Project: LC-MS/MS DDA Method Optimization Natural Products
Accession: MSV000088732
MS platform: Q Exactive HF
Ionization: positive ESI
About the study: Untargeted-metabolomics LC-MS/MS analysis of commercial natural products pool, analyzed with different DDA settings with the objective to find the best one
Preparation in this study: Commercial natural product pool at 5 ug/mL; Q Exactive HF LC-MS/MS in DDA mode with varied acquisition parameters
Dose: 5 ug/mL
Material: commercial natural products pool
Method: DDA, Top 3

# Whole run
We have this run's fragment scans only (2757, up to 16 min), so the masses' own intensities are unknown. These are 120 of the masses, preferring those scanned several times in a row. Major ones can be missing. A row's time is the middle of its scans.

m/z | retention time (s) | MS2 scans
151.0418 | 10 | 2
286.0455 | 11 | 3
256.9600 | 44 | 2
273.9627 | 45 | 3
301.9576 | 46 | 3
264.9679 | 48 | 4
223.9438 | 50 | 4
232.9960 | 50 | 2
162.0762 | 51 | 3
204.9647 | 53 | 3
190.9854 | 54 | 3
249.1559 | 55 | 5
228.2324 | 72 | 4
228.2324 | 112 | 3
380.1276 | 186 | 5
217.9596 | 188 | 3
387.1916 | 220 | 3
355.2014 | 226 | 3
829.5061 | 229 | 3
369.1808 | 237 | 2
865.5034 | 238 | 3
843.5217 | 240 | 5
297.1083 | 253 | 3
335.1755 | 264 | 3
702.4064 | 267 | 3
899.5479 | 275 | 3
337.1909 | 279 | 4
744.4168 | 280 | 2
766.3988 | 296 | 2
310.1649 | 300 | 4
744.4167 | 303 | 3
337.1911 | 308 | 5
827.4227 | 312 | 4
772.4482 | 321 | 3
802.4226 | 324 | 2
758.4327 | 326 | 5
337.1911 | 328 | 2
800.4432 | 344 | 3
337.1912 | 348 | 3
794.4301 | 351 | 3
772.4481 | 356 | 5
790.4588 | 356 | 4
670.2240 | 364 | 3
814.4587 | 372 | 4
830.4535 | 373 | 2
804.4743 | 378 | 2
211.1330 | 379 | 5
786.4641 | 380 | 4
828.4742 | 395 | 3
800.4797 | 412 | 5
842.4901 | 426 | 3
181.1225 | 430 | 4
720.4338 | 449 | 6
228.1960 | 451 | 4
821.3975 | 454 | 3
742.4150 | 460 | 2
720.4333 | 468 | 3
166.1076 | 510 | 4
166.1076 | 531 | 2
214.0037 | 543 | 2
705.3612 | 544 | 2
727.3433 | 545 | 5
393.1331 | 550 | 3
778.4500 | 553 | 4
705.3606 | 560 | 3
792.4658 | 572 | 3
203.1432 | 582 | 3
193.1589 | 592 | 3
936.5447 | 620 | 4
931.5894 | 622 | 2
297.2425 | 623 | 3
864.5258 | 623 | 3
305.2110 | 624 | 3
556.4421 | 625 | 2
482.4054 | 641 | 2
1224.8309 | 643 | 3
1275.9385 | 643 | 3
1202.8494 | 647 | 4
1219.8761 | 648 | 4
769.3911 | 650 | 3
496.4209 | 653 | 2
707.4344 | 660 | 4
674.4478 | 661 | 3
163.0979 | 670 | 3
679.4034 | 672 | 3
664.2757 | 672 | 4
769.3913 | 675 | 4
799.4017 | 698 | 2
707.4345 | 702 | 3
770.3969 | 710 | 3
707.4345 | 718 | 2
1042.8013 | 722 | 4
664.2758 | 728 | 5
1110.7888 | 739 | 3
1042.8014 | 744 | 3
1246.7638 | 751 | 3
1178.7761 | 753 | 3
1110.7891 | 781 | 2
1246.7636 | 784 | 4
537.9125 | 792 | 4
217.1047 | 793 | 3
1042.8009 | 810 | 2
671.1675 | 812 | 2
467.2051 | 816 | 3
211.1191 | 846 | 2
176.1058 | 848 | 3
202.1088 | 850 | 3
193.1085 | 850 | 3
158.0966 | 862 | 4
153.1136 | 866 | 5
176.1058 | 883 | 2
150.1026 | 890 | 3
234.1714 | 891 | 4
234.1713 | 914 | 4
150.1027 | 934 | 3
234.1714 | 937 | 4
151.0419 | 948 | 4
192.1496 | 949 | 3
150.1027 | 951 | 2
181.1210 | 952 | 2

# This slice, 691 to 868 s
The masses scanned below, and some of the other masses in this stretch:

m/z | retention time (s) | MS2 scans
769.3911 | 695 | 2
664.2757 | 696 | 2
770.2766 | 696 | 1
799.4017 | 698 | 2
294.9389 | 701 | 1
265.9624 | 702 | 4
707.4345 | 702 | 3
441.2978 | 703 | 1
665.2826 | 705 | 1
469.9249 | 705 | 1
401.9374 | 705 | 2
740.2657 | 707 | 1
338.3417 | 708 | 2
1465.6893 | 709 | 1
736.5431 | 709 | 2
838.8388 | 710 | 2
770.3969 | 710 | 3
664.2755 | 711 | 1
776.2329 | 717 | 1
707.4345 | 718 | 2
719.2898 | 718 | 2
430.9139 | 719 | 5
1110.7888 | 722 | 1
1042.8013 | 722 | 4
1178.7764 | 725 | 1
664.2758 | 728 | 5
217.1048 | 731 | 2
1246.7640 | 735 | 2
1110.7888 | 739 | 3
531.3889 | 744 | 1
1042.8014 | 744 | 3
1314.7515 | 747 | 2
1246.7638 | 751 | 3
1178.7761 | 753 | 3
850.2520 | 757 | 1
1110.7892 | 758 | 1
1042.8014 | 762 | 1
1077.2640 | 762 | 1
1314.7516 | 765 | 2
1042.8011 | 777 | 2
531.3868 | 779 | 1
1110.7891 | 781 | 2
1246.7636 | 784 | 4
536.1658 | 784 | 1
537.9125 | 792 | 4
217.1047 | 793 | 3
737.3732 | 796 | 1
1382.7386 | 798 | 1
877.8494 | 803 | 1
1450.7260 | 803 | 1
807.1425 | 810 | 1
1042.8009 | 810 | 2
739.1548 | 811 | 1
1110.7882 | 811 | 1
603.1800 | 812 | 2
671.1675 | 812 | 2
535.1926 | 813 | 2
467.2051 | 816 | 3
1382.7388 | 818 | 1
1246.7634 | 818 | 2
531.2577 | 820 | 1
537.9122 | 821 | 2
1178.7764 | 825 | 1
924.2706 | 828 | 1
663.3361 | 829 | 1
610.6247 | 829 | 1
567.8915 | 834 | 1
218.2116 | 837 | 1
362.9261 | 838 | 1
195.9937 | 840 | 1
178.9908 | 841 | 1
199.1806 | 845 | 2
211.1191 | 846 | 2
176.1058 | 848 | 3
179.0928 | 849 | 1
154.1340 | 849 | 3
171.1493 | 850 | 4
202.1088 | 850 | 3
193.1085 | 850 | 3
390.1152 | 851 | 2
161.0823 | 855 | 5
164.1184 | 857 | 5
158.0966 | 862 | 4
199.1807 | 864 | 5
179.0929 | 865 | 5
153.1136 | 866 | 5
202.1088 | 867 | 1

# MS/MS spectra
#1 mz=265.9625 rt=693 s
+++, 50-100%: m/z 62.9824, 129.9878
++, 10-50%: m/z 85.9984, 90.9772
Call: Likely inorganic or metal-containing ion. Confidence 0.80.

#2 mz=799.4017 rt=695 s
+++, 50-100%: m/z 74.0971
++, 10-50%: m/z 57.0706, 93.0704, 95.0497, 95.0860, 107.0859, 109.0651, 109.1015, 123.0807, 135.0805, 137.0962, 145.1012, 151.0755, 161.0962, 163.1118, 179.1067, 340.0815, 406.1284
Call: Best ion formula, uncertain: C42H59N2O13+. Confidence 0.61.
Peaks: 57.0706: C4H9+ | 74.0971: C4H12N+ | 93.0704: C7H9+ | 95.0497: C6H7O+ | 95.0860: C7H11+ | 107.0859: C8H11+ | 109.0651: C7H9O+ | 109.1015: C8H13+ | 123.0807: C8H11O+ | 135.0805: C9H11O+ | 137.0962: C9H13O+ | 145.1012: C11H13+ | 151.0755: C9H11O2+ | 161.0962: C11H13O+ | 163.1118: C11H15O+ | 179.1067: C11H15O2+ | 340.0815: C18H14NO6+ | 406.1284: C23H20NO6+

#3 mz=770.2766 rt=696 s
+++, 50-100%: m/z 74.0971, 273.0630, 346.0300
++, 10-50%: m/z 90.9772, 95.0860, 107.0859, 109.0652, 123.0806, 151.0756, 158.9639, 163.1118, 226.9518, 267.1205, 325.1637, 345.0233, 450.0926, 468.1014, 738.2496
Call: Fragments with one fitting formula: 163.1118 C11H15O+, 151.0756 C9H11O2+, 123.0806 C8H11O+, 109.0652 C7H9O+, 107.0859 C8H11+, 95.0860 C7H11+.

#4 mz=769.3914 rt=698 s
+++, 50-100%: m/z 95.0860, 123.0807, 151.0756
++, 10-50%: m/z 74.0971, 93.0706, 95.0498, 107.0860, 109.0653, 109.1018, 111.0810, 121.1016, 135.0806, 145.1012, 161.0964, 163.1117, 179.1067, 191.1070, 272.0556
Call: Ion C41H57N2O12+, likely [M+H]+ of C41H56N2O12; structure open. Confidence 0.86.
Peaks: 74.0971: C4H12N+ | 93.0706: C7H9+ | 95.0498: C6H7O+ | 95.0860: C7H11+ | 107.0860: C8H11+ | 109.0653: C7H9O+ | 109.1018: C8H13+ | 111.0810: C7H11O+ | 121.1016: C9H13+ | 123.0807: C8H11O+ | 135.0806: C9H11O+ | 145.1012: C11H13+ | 151.0756: C9H11O2+ | 161.0964: C11H13O+ | 163.1117: C11H15O+ | 179.1067: C11H15O2+ | 191.1070: C12H15O2+ | 272.0556: C14H10NO5+
Structure candidates for C41H56N2O12 [M+H]+, most likely first: CCN(CC)C(=O)COc1cc2c(O)c3c(O)c(C)c4c(c13)C(=O)C(C)(OC=CC(OC)C(C)C(O)C(C)C(O)C(C)C(O)C(C)C=CC=C(C)C(=O)N2)O4 (0.29) | CCCNCc1c2c(O)c3c(O)c(C)c4c(c3c1O)C(=O)C(C)(OC=CC(OC)C(C)C(OC(C)=O)C(C)C(O)C(C)C(O)C(C)C=CC=C(C)C(=O)N2)O4 (0.07) | none of these (0.64)

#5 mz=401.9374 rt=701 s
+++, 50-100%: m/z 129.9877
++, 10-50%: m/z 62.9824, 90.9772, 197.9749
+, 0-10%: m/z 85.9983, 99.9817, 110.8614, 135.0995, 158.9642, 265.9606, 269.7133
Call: Likely inorganic or metal-containing ion. Confidence 0.80.

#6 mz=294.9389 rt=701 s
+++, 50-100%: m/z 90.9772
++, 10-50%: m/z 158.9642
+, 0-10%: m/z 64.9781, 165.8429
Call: Likely salt cluster ion. Confidence 0.80.

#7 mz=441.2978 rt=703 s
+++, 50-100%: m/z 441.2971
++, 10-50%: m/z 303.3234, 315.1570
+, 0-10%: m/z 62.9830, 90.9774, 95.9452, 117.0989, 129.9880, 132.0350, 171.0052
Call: Best ion formula, uncertain: C26H42NaO4+. A better scan would help confirm this.

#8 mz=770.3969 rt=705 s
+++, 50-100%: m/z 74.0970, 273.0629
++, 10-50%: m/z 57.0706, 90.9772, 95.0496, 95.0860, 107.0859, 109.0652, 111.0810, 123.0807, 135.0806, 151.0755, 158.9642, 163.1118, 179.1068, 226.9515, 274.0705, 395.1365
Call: Fragments with one fitting formula: 163.1118 C11H15O+, 135.0806 C9H11O+, 123.0807 C8H11O+, 111.0810 C7H11O+, 109.0652 C7H9O+, 107.0859 C8H11+, 95.0860 C7H11+, 95.0496 C6H7O+.

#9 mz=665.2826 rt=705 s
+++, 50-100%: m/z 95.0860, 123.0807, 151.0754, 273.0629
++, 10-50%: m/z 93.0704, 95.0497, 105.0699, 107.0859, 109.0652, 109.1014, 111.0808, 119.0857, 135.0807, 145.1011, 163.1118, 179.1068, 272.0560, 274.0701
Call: Fragments with one fitting formula: 163.1118 C11H15O+, 145.1011 C11H13+, 135.0807 C9H11O+, 123.0807 C8H11O+, 119.0857 C9H11+, 111.0808 C7H11O+, 109.1014 C8H13+, 109.0652 C7H9O+, 107.0859 C8H11+, 105.0699 C8H9+, 95.0860 C7H11+, 95.0497 C6H7O+, 93.0704 C7H9+.

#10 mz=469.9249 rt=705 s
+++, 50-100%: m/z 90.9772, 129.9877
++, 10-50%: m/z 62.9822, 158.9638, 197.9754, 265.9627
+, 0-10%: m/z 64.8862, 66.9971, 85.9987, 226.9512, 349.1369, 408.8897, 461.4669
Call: Likely inorganic or metal-containing ion. Confidence 0.80.

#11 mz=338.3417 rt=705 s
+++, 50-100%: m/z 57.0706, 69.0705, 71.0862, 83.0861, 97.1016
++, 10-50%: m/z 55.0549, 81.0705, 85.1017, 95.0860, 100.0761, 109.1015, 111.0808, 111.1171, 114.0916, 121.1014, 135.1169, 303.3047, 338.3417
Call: Ion C22H44NO+, likely [M+H]+ of C22H43NO; structure open. Confidence 0.94. Likely class: Fatty Acyls.
Peaks: 55.0549: C4H7+ | 57.0706: C4H9+ | 69.0705: C5H9+ | 71.0862: C5H11+ | 81.0705: C6H9+ | 83.0861: C6H11+ | 85.1017: C6H13+ | 95.0860: C7H11+ | 97.1016: C7H13+ | 100.0761: C5H10NO+ | 109.1015: C8H13+ | 111.0808: C7H11O+ | 111.1171: C8H15+ | 114.0916: C6H12NO+ | 121.1014: C9H13+ | 135.1169: C10H15+ | 303.3047: C22H39+ | 338.3417: C22H44NO+ (precursor)

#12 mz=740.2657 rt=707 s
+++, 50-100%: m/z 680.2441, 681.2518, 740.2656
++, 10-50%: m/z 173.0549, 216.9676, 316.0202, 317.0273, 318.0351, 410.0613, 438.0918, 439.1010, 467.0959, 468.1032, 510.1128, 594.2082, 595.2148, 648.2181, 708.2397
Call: Neutral losses: CH4O to 708.2397, C2H4O2 to 680.2441, C6H10O4 to 594.2082.

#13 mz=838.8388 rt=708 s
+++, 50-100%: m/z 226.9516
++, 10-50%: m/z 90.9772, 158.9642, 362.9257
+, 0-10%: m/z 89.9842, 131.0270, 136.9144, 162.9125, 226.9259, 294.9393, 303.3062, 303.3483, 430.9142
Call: Likely salt cluster ion. A better scan would help confirm this. Confidence 0.88.

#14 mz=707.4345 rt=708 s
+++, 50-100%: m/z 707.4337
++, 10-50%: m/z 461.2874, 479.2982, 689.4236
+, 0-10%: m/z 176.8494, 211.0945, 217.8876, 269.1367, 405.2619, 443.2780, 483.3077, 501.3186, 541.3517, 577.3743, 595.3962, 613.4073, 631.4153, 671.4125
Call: Ion C37H64NaO11+, likely [M+Na]+ of C37H64O11; structure open. Confidence 1.00. Likely class: Fatty Acyls.
Peaks: 443.2780: C25H40NaO5+ | 461.2874: C25H42NaO6+ | 479.2982: C25H44NaO7+ | 483.3077: C28H44NaO5+ | 501.3186: C28H46NaO6+ | 541.3517: C31H50NaO6+ | 613.4073: C35H58NaO7+ | 689.4236: C37H62NaO10+ | 707.4337: C37H64NaO11+ (precursor)
Structure candidates for C37H64O11 [M+Na]+, most likely first: CCC(C(=O)O)C(OC)C(C)C1OC2(CCC(C)(C3CCC(CC)(C4OC(C5OC(O)(CO)C(C)CC5C)CC4C)O3)O2)CC(O)C1C (0.24) | CCC1(C2OC(C3OC(O)(CO)C(C)CC3C)CC2C)CCC(C2(C)CCC3(CC(O)C(C)C(C(C)C(CCCC(=O)O)OC)O3)O2)O1 (0.06) | CCC1(C2OC(C3OC(O)(CO)C(C)CC3C)CC2C)CCC(C2(C)CCC3(CC(O)C(C)C(C(C)C(OC)C(C)C(=O)OC)O3)O2)O1 (0.06) | CCC1(C2CCC(CC)(C3OC(C4OC(O)(CO)C(C)CC4C)CC3C)O2)CCC2(CC(O)C(C)C(C(C)C(OC)C(C)C(=O)O)O2)O1 (0.05) | Kijimicin, CCC(O)C1(C)CC(C)C(O)(C2CC(C)C(C3(C)CCC(C4CCC5(O4)OC(C(C)C(OC)C(C)C(=O)O)C(C)C(OC)C5C)O3)O2)O1 (0.04) | none of these (0.55)

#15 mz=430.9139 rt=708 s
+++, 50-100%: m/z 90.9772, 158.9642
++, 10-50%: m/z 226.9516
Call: Likely salt cluster ion. Confidence 0.84.

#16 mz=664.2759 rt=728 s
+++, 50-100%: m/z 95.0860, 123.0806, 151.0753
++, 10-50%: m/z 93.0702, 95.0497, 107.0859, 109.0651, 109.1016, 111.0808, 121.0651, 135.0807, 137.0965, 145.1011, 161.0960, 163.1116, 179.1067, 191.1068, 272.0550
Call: Ion formula C36H42NO11+; adduct and structure open. Confidence 0.93.
Peaks: 93.0702: C7H9+ | 95.0497: C6H7O+ | 95.0860: C7H11+ | 107.0859: C8H11+ | 109.0651: C7H9O+ | 109.1016: C8H13+ | 111.0808: C7H11O+ | 121.0651: C8H9O+ | 123.0806: C8H11O+ | 135.0807: C9H11O+ | 137.0965: C9H13O+ | 145.1011: C11H13+ | 151.0753: C9H11O2+ | 161.0960: C11H13O+ | 163.1116: C11H15O+ | 179.1067: C11H15O2+ | 191.1068: C12H15O2+ | 272.0550: C14H10NO5+

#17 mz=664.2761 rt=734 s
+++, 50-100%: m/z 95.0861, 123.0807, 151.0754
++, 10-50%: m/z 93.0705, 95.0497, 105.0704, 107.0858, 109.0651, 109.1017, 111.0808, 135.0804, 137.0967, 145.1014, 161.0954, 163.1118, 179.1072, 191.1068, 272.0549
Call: Ion formula C36H42NO11+; adduct and structure open. Confidence 0.93.
Peaks: 93.0705: C7H9+ | 95.0497: C6H7O+ | 95.0861: C7H11+ | 105.0704: C8H9+ | 107.0858: C8H11+ | 109.0651: C7H9O+ | 109.1017: C8H13+ | 111.0808: C7H11O+ | 123.0807: C8H11O+ | 135.0804: C9H11O+ | 137.0967: C9H13O+ | 145.1014: C11H13+ | 151.0754: C9H11O2+ | 163.1118: C11H15O+ | 179.1072: C11H15O2+ | 191.1068: C12H15O2+ | 272.0549: C14H10NO5+

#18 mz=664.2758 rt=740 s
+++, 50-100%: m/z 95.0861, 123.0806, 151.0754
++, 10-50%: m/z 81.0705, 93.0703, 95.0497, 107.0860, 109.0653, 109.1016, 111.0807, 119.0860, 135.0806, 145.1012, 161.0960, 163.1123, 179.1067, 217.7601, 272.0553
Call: Ion formula C36H42NO11+; adduct and structure open. Confidence 0.93.
Peaks: 81.0705: C6H9+ | 93.0703: C7H9+ | 95.0497: C6H7O+ | 95.0861: C7H11+ | 107.0860: C8H11+ | 109.0653: C7H9O+ | 109.1016: C8H13+ | 111.0807: C7H11O+ | 119.0860: C9H11+ | 123.0806: C8H11O+ | 135.0806: C9H11O+ | 145.1012: C11H13+ | 151.0754: C9H11O2+ | 161.0960: C11H13O+ | 163.1123: C11H15O+ | 179.1067: C11H15O2+ | 272.0553: C14H10NO5+

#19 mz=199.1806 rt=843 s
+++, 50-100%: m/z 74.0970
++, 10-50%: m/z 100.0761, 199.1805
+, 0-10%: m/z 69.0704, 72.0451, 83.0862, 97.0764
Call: Ion C11H23N2O+, likely [M+H]+ of C11H22N2O; structure open. Confidence 0.96. Likely class: Organic carbonic acids and derivatives.
Peaks: 72.0451: C3H6NO+ | 74.0970: C4H12N+ | 83.0862: C6H11+ | 100.0761: C5H10NO+ | 199.1805: C11H23N2O+ (precursor)
Structure candidates for C11H22N2O [M+H]+, most likely first: 3-cyclohexyl-1,1-diethylurea, CCN(CC)C(=O)NC1CCCCC1 (0.20) | none of these (0.80)

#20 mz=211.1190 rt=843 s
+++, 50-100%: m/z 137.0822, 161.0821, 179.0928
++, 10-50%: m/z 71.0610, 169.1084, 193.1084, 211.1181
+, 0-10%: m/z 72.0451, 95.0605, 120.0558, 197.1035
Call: Ion C9H15N4O2+, likely [M+H]+ of C9H14N4O2; structure open. Confidence 0.91.
Peaks: 71.0610: C3H7N2+ | 72.0451: C3H6NO+ | 120.0558: C6H6N3+ | 137.0822: C6H9N4+ | 161.0821: C8H9N4+ | 169.1084: C7H13N4O+ | 179.0928: C8H11N4O+ | 193.1084: C9H13N4O+ | 197.1035: C8H13N4O2+ | 211.1181: C9H15N4O2+ (precursor)

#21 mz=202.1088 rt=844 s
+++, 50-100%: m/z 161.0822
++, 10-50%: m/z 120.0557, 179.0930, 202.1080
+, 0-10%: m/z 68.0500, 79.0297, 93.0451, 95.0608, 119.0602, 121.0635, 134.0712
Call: Ion formula C10H12N5+; adduct and structure open. Confidence 0.99.
Peaks: 93.0451: C5H5N2+ | 120.0557: C6H6N3+ | 161.0822: C8H9N4+ | 202.1080: C10H12N5+ (precursor)

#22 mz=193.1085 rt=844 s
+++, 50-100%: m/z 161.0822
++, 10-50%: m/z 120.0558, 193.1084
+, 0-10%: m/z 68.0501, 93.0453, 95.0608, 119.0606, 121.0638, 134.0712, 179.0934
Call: Appears at about the same time as scan 20, and together they fit one molecule, C9H14N4O2, as [M+H]+ there and [M+H-H2O]+ here. The ion is then C9H13N4O+.
Peaks: 93.0453: C5H5N2+ | 120.0558: C6H6N3+ | 161.0822: C8H9N4+ | 179.0934: C8H11N4O+ | 193.1084: C9H13N4O+ (precursor)

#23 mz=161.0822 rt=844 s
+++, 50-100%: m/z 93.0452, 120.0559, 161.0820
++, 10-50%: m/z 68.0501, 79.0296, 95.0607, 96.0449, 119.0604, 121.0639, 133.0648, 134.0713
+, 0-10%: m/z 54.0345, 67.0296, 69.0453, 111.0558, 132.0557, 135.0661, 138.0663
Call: Ion formula C8H9N4+; adduct and structure open. Confidence 1.00.
Peaks: 54.0345: C3H4N+ | 67.0296: C3H3N2+ | 68.0501: C4H6N+ | 69.0453: C3H5N2+ | 79.0296: C4H3N2+ | 93.0452: C5H5N2+ | 95.0607: C5H7N2+ | 119.0604: C7H7N2+ | 120.0559: C6H6N3+ | 121.0639: C6H7N3+• | 132.0557: C7H6N3+ | 134.0713: C7H8N3+ | 135.0661: C6H7N4+ | 161.0820: C8H9N4+ (precursor)

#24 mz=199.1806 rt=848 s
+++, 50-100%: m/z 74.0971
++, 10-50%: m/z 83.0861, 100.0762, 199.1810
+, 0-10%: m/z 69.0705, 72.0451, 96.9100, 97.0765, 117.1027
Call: Ion C11H23N2O+, likely [M+H]+ of C11H22N2O; structure open. Confidence 0.96. Likely class: Organic carbonic acids and derivatives.
Peaks: 69.0705: C5H9+ | 72.0451: C3H6NO+ | 74.0971: C4H12N+ | 83.0861: C6H11+ | 97.0765: C5H9N2+ | 100.0762: C5H10NO+ | 199.1810: C11H23N2O+ (precursor)
Structure candidates for C11H22N2O [M+H]+, most likely first: 3-cyclohexyl-1,1-diethylurea, CCN(CC)C(=O)NC1CCCCC1 (0.20) | none of these (0.80)

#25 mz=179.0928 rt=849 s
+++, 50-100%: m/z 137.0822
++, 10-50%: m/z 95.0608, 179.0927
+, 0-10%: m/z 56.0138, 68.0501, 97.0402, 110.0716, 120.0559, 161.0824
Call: Ion formula C8H11N4O+; adduct and structure open. Confidence 1.00.
Peaks: 56.0138: C2H2NO+ | 68.0501: C4H6N+ | 95.0608: C5H7N2+ | 120.0559: C6H6N3+ | 137.0822: C6H9N4+ | 179.0927: C8H11N4O+ (precursor)

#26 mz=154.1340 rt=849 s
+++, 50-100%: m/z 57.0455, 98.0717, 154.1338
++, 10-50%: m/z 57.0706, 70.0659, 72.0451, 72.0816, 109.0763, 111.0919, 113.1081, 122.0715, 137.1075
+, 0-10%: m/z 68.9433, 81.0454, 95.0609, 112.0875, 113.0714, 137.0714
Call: Ion formula C8H16N3+; adduct and structure open. Confidence 0.99.
Peaks: 57.0455: C2H5N2+ | 57.0706: C4H9+ | 70.0659: C4H8N+ | 72.0816: C4H10N+ | 81.0454: C4H5N2+ | 95.0609: C5H7N2+ | 98.0717: C4H8N3+ | 109.0763: C6H9N2+ | 111.0919: C6H11N2+ | 112.0875: C5H10N3+ | 113.1081: C6H13N2+ | 137.1075: C8H13N2+ | 154.1338: C8H16N3+ (precursor)

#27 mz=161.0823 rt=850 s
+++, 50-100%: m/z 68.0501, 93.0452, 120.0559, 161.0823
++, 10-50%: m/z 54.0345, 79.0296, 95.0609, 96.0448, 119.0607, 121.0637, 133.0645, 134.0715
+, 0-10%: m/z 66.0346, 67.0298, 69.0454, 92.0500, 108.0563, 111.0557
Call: Ion formula C8H9N4+; adduct and structure open. Confidence 1.00.
Peaks: 54.0345: C3H4N+ | 66.0346: C4H4N+ | 67.0298: C3H3N2+ | 68.0501: C4H6N+ | 69.0454: C3H5N2+ | 79.0296: C4H3N2+ | 92.0500: C6H6N+ | 93.0452: C5H5N2+ | 95.0609: C5H7N2+ | 108.0563: C5H6N3+ | 119.0607: C7H7N2+ | 120.0559: C6H6N3+ | 121.0637: C6H7N3+• | 133.0645: C7H7N3+• | 134.0715: C7H8N3+ | 161.0823: C8H9N4+ (precursor)

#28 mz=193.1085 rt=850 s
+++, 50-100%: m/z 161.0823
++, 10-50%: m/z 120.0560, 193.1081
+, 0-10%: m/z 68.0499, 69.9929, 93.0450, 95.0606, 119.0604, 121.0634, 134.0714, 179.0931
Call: Comes out with scan 20, and together they fit one molecule, C9H14N4O2, as [M+H]+ there and [M+H-H2O]+ here. So this ion is probably C9H13N4O+.
Peaks: 120.0560: C6H6N3+ | 161.0823: C8H9N4+ | 179.0931: C8H11N4O+ | 193.1081: C9H13N4O+ (precursor)

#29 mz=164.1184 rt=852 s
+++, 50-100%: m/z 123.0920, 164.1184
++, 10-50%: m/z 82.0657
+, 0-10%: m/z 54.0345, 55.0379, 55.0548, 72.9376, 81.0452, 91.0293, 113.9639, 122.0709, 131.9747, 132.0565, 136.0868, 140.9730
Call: Ion formula C9H14N3+; adduct and structure open. Confidence 1.00.
Peaks: 54.0345: C3H4N+ | 55.0548: C4H7+ | 82.0657: C5H8N+ | 91.0293: C5H3N2+ | 123.0920: C7H11N2+ | 164.1184: C9H14N3+ (precursor)

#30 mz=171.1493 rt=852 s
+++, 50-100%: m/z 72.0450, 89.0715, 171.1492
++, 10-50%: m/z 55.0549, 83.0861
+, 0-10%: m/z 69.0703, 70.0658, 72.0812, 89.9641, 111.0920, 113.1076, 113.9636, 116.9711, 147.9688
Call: Ion C9H19N2O+, likely [M+H]+ of C9H18N2O; structure open. Confidence 0.90.
Peaks: 55.0549: C4H7+ | 72.0450: C3H6NO+ | 83.0861: C6H11+ | 89.0715: C3H9N2O+ | 113.1076: C6H13N2+ | 171.1492: C9H19N2O+ (precursor)
Structure candidates for C9H18N2O [M+H]+, most likely first: 3-Cyclohexyl-1,1-dimethylurea, CN(C)C(=O)NC1CCCCC1 (0.15) | none of these (0.85)

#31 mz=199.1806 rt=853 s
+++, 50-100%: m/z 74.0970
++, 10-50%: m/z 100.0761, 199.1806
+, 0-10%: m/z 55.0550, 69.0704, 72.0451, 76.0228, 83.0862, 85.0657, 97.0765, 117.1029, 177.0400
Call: Ion C11H23N2O+, likely [M+H]+ of C11H22N2O; structure open. Confidence 0.96. Likely class: Organic carbonic acids and derivatives.
Peaks: 72.0451: C3H6NO+ | 74.0970: C4H12N+ | 83.0862: C6H11+ | 97.0765: C5H9N2+ | 100.0761: C5H10NO+ | 199.1806: C11H23N2O+ (precursor)
Structure candidates for C11H22N2O [M+H]+, most likely first: 3-cyclohexyl-1,1-diethylurea, CCN(CC)C(=O)NC1CCCCC1 (0.20) | none of these (0.80)

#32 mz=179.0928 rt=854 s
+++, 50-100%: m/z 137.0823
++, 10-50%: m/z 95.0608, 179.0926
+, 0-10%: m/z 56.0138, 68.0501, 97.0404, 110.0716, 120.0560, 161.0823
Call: Ion formula C8H11N4O+; adduct and structure open. Confidence 1.00.
Peaks: 68.0501: C4H6N+ | 95.0608: C5H7N2+ | 120.0560: C6H6N3+ | 137.0823: C6H9N4+ | 179.0926: C8H11N4O+ (precursor)

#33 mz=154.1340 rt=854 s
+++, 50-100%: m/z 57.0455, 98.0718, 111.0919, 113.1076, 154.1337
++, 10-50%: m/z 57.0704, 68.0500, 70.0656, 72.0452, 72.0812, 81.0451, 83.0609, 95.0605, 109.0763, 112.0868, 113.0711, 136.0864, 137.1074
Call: Ion formula C8H16N3+; adduct and structure open. Confidence 0.99.
Peaks: 57.0455: C2H5N2+ | 57.0704: C4H9+ | 68.0500: C4H6N+ | 70.0656: C4H8N+ | 72.0812: C4H10N+ | 81.0451: C4H5N2+ | 83.0609: C4H7N2+ | 95.0605: C5H7N2+ | 98.0718: C4H8N3+ | 109.0763: C6H9N2+ | 111.0919: C6H11N2+ | 112.0868: C5H10N3+ | 113.1076: C6H13N2+ | 137.1074: C8H13N2+ | 154.1337: C8H16N3+ (precursor)

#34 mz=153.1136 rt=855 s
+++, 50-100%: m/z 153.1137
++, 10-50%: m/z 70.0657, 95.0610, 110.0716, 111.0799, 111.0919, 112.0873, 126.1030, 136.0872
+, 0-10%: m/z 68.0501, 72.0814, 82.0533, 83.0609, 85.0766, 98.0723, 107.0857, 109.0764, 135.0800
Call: Ion formula C7H13N4+; adduct and structure open. Confidence 0.99.
Peaks: 68.0501: C4H6N+ | 70.0657: C4H8N+ | 72.0814: C4H10N+ | 83.0609: C4H7N2+ | 85.0766: C4H9N2+ | 95.0610: C5H7N2+ | 98.0723: C4H8N3+ | 109.0764: C6H9N2+ | 110.0716: C5H8N3+ | 111.0919: C6H11N2+ | 112.0873: C5H10N3+ | 126.1030: C6H12N3+ | 136.0872: C7H10N3+ | 153.1137: C7H13N4+ (precursor)

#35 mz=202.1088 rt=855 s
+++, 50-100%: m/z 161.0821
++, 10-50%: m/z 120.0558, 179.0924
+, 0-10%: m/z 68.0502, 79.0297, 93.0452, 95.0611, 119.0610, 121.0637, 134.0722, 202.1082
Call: Ion formula C10H12N5+; adduct and structure open. Confidence 0.99.
Peaks: 93.0452: C5H5N2+ | 120.0558: C6H6N3+ | 161.0821: C8H9N4+ | 202.1082: C10H12N5+ (precursor)

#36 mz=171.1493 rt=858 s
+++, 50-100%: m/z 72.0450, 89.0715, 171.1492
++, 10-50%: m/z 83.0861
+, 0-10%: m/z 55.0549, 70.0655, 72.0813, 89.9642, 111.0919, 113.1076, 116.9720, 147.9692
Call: Ion C9H19N2O+, likely [M+H]+ of C9H18N2O; structure open. Confidence 0.90.
Peaks: 55.0549: C4H7+ | 72.0450: C3H6NO+ | 83.0861: C6H11+ | 89.0715: C3H9N2O+ | 113.1076: C6H13N2+ | 171.1492: C9H19N2O+ (precursor)
Structure candidates for C9H18N2O [M+H]+, most likely first: 3-Cyclohexyl-1,1-dimethylurea, CN(C)C(=O)NC1CCCCC1 (0.15) | none of these (0.85)

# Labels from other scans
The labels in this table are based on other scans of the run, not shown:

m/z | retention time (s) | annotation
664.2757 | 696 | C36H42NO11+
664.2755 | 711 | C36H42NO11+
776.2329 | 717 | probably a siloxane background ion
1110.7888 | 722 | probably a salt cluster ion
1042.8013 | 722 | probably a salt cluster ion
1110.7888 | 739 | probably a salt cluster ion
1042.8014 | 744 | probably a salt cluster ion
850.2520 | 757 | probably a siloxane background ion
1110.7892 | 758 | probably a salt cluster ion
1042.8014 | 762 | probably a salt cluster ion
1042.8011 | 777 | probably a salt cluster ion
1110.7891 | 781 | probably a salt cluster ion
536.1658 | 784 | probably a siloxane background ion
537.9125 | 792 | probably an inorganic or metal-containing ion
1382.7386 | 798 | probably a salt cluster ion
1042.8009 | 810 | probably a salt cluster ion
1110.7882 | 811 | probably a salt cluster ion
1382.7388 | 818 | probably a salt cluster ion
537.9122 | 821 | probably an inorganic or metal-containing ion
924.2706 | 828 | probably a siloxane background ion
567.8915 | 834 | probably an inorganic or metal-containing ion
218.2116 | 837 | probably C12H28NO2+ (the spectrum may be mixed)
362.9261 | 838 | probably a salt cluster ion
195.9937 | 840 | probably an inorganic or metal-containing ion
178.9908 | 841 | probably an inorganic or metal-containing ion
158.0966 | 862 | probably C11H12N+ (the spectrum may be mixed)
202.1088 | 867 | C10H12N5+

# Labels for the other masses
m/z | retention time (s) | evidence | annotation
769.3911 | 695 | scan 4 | probably C41H56N2O12 [M+H]+
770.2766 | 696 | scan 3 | unlabelled
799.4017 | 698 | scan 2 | tentatively C42H59N2O13+
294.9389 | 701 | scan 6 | probably a salt cluster ion
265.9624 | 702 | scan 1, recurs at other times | probably an inorganic or metal-containing ion (perhaps background, or a peak's tail)
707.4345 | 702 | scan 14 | probably C37H64O11 [M+Na]+
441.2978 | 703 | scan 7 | tentatively C26H42NaO4+
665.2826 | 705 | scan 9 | unlabelled
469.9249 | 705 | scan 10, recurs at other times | probably an inorganic or metal-containing ion (perhaps background, or a peak's tail)
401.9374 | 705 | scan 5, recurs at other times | probably an inorganic or metal-containing ion (perhaps background, or a peak's tail)
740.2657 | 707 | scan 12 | unlabelled
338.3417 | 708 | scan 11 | probably C22H43NO [M+H]+
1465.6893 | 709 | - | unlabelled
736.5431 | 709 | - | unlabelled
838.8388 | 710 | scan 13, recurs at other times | probably a salt cluster ion (perhaps background, or a peak's tail)
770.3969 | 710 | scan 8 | unlabelled
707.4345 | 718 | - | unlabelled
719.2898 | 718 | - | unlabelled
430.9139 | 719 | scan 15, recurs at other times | probably a salt cluster ion (perhaps background, or a peak's tail)
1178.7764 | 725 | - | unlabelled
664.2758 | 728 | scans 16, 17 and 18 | C36H42NO11+
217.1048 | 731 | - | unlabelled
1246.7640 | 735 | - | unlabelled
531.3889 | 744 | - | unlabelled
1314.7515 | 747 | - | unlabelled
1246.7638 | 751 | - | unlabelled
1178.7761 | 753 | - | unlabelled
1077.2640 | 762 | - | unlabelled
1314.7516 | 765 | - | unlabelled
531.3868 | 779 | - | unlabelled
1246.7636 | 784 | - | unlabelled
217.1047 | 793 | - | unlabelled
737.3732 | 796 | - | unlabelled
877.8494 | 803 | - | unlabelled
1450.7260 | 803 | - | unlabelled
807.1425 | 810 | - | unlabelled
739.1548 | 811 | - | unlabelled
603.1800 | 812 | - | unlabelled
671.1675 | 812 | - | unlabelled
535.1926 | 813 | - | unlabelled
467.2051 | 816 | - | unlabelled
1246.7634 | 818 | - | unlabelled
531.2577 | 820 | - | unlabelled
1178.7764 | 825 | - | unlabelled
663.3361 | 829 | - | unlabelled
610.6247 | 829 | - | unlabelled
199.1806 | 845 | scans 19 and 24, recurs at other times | probably C11H22N2O [M+H]+ (perhaps background, or a peak's tail)
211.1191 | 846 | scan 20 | probably C9H14N4O2 [M+H]+
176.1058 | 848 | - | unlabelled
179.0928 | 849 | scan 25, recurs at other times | C8H11N4O+ (perhaps background, or a peak's tail)
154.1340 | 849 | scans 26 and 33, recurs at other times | C8H16N3+ (perhaps background, or a peak's tail)
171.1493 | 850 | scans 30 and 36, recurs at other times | probably C9H18N2O [M+H]+ (perhaps background, or a peak's tail)
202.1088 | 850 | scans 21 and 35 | C10H12N5+
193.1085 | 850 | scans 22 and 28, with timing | probably [M+H-H2O]+ of the molecule that gives 211.1191 (C9H14N4O2)
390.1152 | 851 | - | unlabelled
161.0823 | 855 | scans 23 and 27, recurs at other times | C8H9N4+ (perhaps background, or a peak's tail)
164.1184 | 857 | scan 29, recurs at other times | C9H14N3+ (perhaps background, or a peak's tail)
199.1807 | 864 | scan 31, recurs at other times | probably C11H22N2O [M+H]+ (perhaps background, or a peak's tail)
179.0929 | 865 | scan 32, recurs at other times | C8H11N4O+ (perhaps background, or a peak's tail)
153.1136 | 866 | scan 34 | C7H13N4+

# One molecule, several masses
- At 846 s, 2 masses probably come from one molecule, C9H14N4O2: 211.1191 [M+H]+ and 193.1085 [M+H-H2O]+.